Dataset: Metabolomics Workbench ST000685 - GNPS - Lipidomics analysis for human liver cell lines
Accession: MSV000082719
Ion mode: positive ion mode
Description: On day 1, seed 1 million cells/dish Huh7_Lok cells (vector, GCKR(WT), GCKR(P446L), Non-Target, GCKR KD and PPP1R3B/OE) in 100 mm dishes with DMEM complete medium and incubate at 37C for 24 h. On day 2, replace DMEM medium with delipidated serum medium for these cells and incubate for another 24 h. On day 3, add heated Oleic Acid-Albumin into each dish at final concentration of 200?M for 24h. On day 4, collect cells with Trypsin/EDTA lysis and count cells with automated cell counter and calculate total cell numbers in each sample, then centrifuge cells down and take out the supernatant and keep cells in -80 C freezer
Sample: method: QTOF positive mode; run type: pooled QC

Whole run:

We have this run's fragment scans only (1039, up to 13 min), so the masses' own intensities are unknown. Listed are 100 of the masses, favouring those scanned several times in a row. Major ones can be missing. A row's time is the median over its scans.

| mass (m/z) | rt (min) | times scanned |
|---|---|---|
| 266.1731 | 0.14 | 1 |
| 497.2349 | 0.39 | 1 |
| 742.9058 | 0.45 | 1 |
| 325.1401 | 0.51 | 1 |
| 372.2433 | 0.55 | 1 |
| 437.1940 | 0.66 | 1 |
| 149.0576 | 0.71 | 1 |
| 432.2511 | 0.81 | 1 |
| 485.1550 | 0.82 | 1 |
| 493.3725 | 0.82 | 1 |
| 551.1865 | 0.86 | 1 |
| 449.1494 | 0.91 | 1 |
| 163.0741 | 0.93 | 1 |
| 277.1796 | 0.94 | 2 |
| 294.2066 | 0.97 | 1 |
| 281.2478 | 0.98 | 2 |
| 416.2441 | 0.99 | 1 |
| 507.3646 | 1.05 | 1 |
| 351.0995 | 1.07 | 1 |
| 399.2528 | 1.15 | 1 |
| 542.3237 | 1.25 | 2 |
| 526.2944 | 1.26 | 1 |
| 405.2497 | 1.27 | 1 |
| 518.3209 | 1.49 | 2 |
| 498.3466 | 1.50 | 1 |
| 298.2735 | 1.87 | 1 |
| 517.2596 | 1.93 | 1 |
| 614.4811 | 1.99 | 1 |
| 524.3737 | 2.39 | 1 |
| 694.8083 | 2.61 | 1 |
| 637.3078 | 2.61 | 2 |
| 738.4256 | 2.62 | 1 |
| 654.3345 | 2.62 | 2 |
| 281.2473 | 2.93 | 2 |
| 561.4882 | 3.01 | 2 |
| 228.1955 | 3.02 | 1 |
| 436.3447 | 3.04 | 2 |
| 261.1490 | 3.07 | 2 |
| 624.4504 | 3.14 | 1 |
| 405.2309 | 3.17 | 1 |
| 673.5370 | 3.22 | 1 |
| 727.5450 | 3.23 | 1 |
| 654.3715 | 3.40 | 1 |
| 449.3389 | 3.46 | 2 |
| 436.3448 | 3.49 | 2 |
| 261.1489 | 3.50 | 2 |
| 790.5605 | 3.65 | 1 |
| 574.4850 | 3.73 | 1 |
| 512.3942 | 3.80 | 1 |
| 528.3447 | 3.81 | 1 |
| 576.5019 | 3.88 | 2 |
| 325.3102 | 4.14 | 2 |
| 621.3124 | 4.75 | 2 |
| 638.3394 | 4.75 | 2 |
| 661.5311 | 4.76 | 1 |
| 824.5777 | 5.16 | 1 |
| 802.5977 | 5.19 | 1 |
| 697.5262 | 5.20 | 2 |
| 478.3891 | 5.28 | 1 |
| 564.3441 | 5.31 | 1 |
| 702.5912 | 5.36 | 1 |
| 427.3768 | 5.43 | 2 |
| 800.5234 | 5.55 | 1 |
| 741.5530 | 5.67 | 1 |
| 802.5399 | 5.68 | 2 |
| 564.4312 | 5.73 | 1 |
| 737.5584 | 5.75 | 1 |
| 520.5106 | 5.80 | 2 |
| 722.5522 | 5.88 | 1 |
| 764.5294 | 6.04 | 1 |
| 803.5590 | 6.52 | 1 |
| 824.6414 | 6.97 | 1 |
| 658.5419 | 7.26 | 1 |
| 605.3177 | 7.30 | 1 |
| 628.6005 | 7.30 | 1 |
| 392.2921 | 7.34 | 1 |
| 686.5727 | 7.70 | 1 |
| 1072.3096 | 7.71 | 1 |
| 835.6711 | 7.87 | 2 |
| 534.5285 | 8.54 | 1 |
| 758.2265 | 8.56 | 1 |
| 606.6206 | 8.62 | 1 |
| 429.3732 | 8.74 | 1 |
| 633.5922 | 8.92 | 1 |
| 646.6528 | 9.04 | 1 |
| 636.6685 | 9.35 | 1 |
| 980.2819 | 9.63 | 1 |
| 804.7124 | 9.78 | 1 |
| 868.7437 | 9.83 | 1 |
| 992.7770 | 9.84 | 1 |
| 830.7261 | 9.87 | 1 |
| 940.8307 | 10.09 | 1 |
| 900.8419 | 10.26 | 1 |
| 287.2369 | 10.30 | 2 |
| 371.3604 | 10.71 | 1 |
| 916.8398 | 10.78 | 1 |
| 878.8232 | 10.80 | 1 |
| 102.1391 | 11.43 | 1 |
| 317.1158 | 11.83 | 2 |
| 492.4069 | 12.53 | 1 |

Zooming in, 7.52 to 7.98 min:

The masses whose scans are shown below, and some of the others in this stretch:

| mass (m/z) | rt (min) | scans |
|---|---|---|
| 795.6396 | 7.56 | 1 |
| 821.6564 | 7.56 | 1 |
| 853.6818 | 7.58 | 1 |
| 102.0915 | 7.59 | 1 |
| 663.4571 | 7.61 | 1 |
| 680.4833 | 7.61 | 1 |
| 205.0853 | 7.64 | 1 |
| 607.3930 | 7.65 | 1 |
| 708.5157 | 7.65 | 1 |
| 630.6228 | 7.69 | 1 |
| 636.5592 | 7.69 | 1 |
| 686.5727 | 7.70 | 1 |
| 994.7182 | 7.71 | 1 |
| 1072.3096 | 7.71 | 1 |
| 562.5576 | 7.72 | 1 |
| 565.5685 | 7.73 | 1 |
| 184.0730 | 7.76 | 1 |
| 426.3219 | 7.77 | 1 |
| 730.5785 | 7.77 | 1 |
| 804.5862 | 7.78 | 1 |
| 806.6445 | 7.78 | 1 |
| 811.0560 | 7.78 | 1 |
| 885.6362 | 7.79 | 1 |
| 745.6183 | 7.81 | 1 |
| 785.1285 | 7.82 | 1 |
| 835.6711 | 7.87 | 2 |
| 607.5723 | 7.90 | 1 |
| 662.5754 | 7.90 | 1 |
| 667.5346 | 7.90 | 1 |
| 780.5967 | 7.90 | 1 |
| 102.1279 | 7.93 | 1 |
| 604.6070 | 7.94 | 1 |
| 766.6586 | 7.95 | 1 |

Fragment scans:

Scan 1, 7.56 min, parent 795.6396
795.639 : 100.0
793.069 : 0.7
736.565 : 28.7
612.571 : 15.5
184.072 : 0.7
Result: C44H89N2NaO6P+; most likely C44H89N2O6P as [M+Na]+. No structure assigned. Likely class: Sphingolipids.
Peak formulas, by exact mass: 736.565 C41H80NNaO6P+; 795.639 C44H89N2NaO6P+ (precursor)

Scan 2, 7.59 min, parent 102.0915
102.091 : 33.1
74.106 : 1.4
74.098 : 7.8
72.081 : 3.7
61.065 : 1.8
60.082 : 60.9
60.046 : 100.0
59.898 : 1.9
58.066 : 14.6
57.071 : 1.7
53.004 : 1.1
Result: Ion formula probably C5H12NO+.

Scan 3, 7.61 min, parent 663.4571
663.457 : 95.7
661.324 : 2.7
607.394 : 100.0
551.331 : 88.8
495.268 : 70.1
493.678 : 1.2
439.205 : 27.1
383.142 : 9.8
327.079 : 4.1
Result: Level 2: Tris(2,4-di-tert-butylphenyl)phosphate | C42H63O4P | [M+H]+ | CC(C)(C)c1ccc(OP(=O)(Oc2ccc(C(C)(C)C)cc2C(C)(C)C)Oc2ccc(C(C)(C)C)cc2C(C)(C)C)c(C(C)(C)C)c1 No standard was run, so an isomer is possible.
Peak formulas, by exact mass: 383.142 C22H24O4P+; 439.205 C26H32O4P+; 495.268 C30H40O4P+; 551.331 C34H48O4P+; 607.394 C38H56O4P+; 663.457 C42H64O4P+ (precursor)

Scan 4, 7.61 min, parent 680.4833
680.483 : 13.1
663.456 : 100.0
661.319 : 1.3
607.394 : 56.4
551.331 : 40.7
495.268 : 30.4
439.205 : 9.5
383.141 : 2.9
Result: Appears at about the same time as scan 3, and together they fit one molecule, C42H63O4P, as [M+H]+ there and [M+NH4]+ here. [M+NH4]+ of C42H63O4P, probably Tris(2,4-di-tert-butylphenyl)phosphate, CC(C)(C)c1ccc(OP(=O)(Oc2ccc(C(C)(C)C)cc2C(C)(C)C)Oc2ccc(C(C)(C)C)cc2C(C)(C)C)c(C(C)(C)C)c1. Likely class: Organic phosphoric acids and derivatives.
Peak formulas, by exact mass: 439.205 C26H32O4P+; 495.268 C30H40O4P+; 551.331 C34H48O4P+; 607.394 C38H56O4P+; 663.456 C42H64O4P+; 680.483 C42H67NO4P+ (precursor)
Chance of each structure for C42H63O4P [M+NH4]+: Tris(2,4-di-tert-butylphenyl)phosphate, CC(C)(C)c1ccc(OP(=O)(Oc2ccc(C(C)(C)C)cc2C(C)(C)C)Oc2ccc(C(C)(C)C)cc2C(C)(C)C)c(C(C)(C)C)c1 (73%); tris(3,5-ditert-butylphenyl) phosphate, CC(C)(C)c1cc(OP(=O)(Oc2cc(C(C)(C)C)cc(C(C)(C)C)c2)Oc2cc(C(C)(C)C)cc(C(C)(C)C)c2)cc(C(C)(C)C)c1 (4%); not listed (23%)

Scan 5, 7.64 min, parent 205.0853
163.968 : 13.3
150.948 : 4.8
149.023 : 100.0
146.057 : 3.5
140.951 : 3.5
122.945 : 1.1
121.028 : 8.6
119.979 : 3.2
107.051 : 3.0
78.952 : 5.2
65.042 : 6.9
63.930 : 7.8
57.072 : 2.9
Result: [M+H-H2O]+ of C12H14O4; probably Monobutyl phthalate, CCCCOC(=O)c1ccccc1C(=O)O or a near isomer. Likely class: Benzene and substituted derivatives.
Peak formulas, by exact mass: 121.028 C7H5O2+; 149.023 C8H5O3+
Chance of each structure for C12H14O4 [M+H-H2O]+: Monobutyl phthalate, CCCCOC(=O)c1ccccc1C(=O)O (38%); not listed (62%)

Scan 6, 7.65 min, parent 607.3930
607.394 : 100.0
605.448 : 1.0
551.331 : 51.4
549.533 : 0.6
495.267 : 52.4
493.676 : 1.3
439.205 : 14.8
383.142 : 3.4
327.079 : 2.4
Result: C38H56O4P+; most likely C38H55O4P as [M+H]+. No structure assigned.
Peak formulas, by exact mass: 383.142 C22H24O4P+; 439.205 C26H32O4P+; 495.267 C30H40O4P+; 551.331 C34H48O4P+; 607.394 C38H56O4P+ (precursor)
Chance of each structure for C38H55O4P [M+H]+: CC(C)(C)c1ccc(OP(=O)(Oc2ccc(C(C)(C)C)cc2C(C)(C)C)Oc2ccc(C(C)(C)C)cc2C(C)(C)C)cc1 (in silico) (16%); (2-tert-butylphenyl) bis(2,4-ditert-butylphenyl) phosphate, CC(C)(C)c1ccc(OP(=O)(Oc2ccccc2C(C)(C)C)Oc2ccc(C(C)(C)C)cc2C(C)(C)C)c(C(C)(C)C)c1 (4%); not listed (80%)

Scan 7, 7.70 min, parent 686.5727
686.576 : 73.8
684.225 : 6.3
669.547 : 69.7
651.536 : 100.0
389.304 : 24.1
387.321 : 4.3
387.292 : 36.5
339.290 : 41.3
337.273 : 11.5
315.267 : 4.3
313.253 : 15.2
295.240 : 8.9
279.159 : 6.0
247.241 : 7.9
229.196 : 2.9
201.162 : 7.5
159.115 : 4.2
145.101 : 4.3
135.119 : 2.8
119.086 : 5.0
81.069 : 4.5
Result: DG 40:6, C43H72O5, [M+NH4]+; diacylglycerol by its class-specific fragments. Only the total of carbons and double bonds is known.
Peak formulas, by exact mass: 81.069 C6H9+; 119.086 C9H11+; 145.101 C11H13+; 201.162 C15H21+; 247.241 C18H31+; 279.159 C16H23O4+; 295.240 C22H31+; 313.253 C22H33O+; 315.267 C22H35O+; 337.273 C21H37O3+; 339.290 C21H39O3+; 387.292 C25H39O3+; 389.304 C25H41O3+; 651.536 C43H71O4+; 669.547 C43H73O5+; 686.576 C43H76NO5+ (precursor)

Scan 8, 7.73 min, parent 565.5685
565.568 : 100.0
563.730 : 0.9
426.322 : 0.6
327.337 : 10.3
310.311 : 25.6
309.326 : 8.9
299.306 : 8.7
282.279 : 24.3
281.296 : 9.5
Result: Tentatively N-[2-(hexadecanoylamino)ethyl]octadecanamide, CCCCCCCCCCCCCCCCCC(=O)NCCNC(=O)CCCCCCCCCCCCCCC or a related isomer (C36H72N2O2, [M+H]+). Likely class: Fatty Acyls.
Peak formulas, by exact mass: 281.296 C18H37N2+; 282.279 C18H36NO+; 299.306 C18H39N2O+; 309.326 C20H41N2+; 310.311 C20H40NO+; 327.337 C20H43N2O+; 565.568 C36H73N2O2+ (precursor)

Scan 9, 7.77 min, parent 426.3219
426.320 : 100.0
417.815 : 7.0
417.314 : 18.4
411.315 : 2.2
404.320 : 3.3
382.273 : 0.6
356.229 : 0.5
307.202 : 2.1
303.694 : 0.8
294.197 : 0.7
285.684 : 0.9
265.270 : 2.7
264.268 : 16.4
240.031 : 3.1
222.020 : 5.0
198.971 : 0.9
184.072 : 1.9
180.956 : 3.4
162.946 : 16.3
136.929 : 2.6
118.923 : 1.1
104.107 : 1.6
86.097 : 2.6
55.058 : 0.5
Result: Precursor loses C6H10O5 to 264.268. By mass alone: 104.107 C5H14NO+, 86.097 C5H12N+.

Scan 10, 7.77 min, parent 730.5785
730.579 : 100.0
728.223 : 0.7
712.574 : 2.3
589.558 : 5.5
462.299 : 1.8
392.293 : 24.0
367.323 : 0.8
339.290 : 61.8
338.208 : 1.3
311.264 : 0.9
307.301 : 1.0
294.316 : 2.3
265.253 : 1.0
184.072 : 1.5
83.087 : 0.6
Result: Tentatively the lipid PE O-36:2 (C41H80NO7P, [M+H]+).
Peak formulas, by exact mass: 339.290 C21H39O3+; 589.558 C39H73O3+; 730.579 C41H81NO7P+ (precursor)

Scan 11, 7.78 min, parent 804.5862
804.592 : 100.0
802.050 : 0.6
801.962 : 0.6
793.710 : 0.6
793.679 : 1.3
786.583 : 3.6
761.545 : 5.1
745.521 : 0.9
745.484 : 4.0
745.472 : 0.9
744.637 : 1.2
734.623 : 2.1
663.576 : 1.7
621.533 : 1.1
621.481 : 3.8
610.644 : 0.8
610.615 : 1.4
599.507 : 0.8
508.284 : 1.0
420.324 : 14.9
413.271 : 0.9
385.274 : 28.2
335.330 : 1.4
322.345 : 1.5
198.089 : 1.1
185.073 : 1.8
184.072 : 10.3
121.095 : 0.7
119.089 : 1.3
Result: Ion formula C47H83NO7P+; adduct and structure open. Likely class: Glycerophospholipids.
Peak formulas, by exact mass: 184.072 C5H15NO4P+; 322.345 C22H44N+; 335.330 C23H43O+; 385.274 C25H37O3+; 761.545 C45H78O7P+; 786.583 C47H81NO6P+; 804.592 C47H83NO7P+ (precursor)

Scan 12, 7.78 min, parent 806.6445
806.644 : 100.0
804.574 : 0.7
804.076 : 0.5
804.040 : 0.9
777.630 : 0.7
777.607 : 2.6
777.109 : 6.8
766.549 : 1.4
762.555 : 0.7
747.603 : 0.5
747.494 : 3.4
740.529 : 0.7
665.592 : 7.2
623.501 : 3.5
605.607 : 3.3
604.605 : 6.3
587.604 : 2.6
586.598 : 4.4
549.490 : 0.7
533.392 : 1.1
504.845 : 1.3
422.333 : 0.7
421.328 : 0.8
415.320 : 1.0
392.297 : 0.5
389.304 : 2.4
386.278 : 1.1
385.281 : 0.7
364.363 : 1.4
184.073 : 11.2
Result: Ion formula probably C48H89NO6P+. Another ion of the same compound would help confirm this.
Peak formulas, by exact mass: 184.073 C5H15NO4P+; 386.278 C21H41NO3P+; 389.304 C25H41O3+; 415.320 C27H43O3+; 533.392 C29H58O6P+; 604.605 C40H78NO2+; 747.603 C46H84O5P+; 777.607 C47H86O6P+; 806.644 C48H89NO6P+ (precursor)

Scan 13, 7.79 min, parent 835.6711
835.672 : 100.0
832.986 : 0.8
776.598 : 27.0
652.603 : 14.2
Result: Probably SM 42:2;O2, C47H93N2O6P, as [M+Na]+.
Peak formulas, by exact mass: 776.598 C44H84NNaO6P+; 835.672 C47H93N2NaO6P+ (precursor)

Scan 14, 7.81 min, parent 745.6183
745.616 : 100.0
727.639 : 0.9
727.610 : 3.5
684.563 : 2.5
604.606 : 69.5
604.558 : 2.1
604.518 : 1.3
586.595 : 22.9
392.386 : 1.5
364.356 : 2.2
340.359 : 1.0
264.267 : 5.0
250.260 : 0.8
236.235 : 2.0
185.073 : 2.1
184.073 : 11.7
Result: Ion formula C42H86N2O6P+; adduct and structure open. Likely class: Organic phosphoric acids and derivatives.
Peak formulas, by exact mass: 184.073 C5H15NO4P+; 264.267 C18H34N+; 586.595 C40H76NO+; 727.610 C42H84N2O5P+; 745.616 C42H86N2O6P+ (precursor)

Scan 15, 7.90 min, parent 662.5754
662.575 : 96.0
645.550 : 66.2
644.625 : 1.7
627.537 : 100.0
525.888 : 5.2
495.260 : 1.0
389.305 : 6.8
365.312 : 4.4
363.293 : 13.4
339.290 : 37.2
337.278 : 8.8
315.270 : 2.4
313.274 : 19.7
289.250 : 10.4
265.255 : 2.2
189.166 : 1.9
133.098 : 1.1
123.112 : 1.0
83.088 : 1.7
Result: DG 38:4, C41H72O5, [M+NH4]+; diacylglycerol by its class-specific fragments.
Peak formulas, by exact mass: 289.250 C20H33O+; 313.274 C19H37O3+; 339.290 C21H39O3+; 389.305 C25H41O3+; 627.537 C41H71O4+; 645.550 C41H73O5+; 662.575 C41H76NO5+ (precursor)

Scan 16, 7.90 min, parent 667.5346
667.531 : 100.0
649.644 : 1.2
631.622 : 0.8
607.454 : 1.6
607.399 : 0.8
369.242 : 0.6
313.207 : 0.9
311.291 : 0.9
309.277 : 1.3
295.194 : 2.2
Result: Appears at about the same time as scan 15, and together they fit one molecule, C41H72O5, as [M+NH4]+ there and [M+Na]+ here. That would make the ion C41H72NaO5+.

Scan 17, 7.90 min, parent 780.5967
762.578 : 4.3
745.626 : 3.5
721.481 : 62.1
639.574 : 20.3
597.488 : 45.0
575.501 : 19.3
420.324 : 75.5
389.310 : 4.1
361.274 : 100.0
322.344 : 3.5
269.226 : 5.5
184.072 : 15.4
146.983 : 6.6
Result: Ion formula C45H83NO7P+; adduct and structure open. Likely class: Glycerophospholipids.
Peak formulas, by exact mass: 146.983 C4H4O4P+; 184.072 C5H15NO4P+; 269.226 C20H29+; 361.274 C23H37O3+; 575.501 C37H67O4+; 639.574 C43H75O3+; 762.578 C45H81NO6P+

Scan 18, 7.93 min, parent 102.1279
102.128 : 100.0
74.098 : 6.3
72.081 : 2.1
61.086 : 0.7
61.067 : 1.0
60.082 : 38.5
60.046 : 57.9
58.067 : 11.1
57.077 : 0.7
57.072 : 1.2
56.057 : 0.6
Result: Ion formula probably C6H16N+.

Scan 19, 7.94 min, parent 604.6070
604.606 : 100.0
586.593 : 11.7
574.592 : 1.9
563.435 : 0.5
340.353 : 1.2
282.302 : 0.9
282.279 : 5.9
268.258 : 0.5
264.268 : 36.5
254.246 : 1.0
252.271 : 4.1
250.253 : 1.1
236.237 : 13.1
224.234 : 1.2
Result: Ion formula C40H78NO2+; adduct and structure open. Likely class: Sphingolipids.
Peak formulas, by exact mass: 236.237 C16H30N+; 264.268 C18H34N+; 282.279 C18H36NO+; 574.592 C39H76NO+; 586.593 C40H76NO+; 604.606 C40H78NO2+ (precursor)

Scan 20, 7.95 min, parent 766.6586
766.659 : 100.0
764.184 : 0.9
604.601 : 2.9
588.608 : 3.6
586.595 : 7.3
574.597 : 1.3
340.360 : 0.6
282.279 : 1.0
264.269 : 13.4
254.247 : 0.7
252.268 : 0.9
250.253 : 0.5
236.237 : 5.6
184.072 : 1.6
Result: C46H88NO7+; most likely C46H89NO8 as [M+H-H2O]+. No structure assigned.
Peak formulas, by exact mass: 236.237 C16H30N+; 250.253 C17H32N+; 252.268 C17H34N+; 254.247 C16H32NO+; 264.269 C18H34N+; 282.279 C18H36NO+; 340.360 C22H46NO+; 586.595 C40H76NO+; 588.608 C40H78NO+; 604.601 C40H78NO2+; 766.659 C46H88NO7+ (precursor)

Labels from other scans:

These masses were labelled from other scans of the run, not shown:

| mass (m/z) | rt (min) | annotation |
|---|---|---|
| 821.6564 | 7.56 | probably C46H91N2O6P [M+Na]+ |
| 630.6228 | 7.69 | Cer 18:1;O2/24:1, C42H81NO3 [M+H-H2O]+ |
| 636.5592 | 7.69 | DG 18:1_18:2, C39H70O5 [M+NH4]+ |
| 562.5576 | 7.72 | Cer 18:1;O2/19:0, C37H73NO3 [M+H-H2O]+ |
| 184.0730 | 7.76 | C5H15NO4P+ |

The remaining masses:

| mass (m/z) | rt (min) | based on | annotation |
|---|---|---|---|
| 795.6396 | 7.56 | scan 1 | probably C44H89N2O6P [M+Na]+ |
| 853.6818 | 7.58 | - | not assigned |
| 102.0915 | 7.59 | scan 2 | tentatively C5H12NO+ |
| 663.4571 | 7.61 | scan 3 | putatively Tris(2,4-di-tert-butylphenyl)phosphate, C42H63O4P [M+H]+, usually a lab contaminant |
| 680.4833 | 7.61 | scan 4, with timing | probably [M+NH4]+ of the molecule that gives 663.4571 (putatively Tris(2,4-di-tert-butylphenyl)phosphate), usually a lab contaminant |
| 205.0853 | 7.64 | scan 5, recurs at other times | likely Monobutyl phthalate or an isomer, C12H14O4 [M+H-H2O]+, usually a lab contaminant (perhaps background, or a peak's tail) |
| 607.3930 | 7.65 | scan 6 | probably C38H55O4P [M+H]+ |
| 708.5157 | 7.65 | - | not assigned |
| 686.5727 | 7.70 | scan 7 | DG 40:6, C43H72O5 [M+NH4]+ |
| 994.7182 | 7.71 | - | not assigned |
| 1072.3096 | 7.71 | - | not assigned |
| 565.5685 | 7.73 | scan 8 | tentatively N-[2-(hexadecanoylamino)ethyl]octadecanamide or an isomer, C36H72N2O2 [M+H]+, usually a lab contaminant |
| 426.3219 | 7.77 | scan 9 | not assigned |
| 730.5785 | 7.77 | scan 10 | tentatively PE O-36:2, C41H80NO7P [M+H]+ |
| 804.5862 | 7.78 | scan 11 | C47H83NO7P+ |
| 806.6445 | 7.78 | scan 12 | tentatively C48H89NO6P+ |
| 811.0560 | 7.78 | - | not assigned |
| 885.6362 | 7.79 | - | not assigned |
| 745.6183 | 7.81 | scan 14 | C42H86N2O6P+ |
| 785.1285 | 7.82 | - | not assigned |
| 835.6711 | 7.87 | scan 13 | likely SM 42:2;O2, C47H93N2O6P [M+Na]+ |
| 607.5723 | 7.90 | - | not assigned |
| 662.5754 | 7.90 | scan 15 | DG 38:4, C41H72O5 [M+NH4]+ |
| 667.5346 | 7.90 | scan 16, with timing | probably [M+Na]+ of the molecule that gives 662.5754 (DG 38:4) |
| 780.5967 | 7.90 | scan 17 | C45H83NO7P+ |
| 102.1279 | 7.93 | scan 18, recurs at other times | tentatively C6H16N+ (perhaps background, or a peak's tail) |
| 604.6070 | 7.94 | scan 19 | C40H78NO2+ |
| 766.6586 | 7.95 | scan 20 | probably C46H89NO8 [M+H-H2O]+ |

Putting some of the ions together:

- At 7.61 min, 2 masses probably come from one molecule, putatively Tris(2,4-di-tert-butylphenyl)phosphate (C42H63O4P), usually a lab contaminant: 663.4571 [M+H]+ and 680.4833 [M+NH4]+.
- At 7.90 min, 2 masses probably come from one molecule, DG 38:4 (C41H72O5): 662.5754 [M+NH4]+ and 667.5346 [M+Na]+.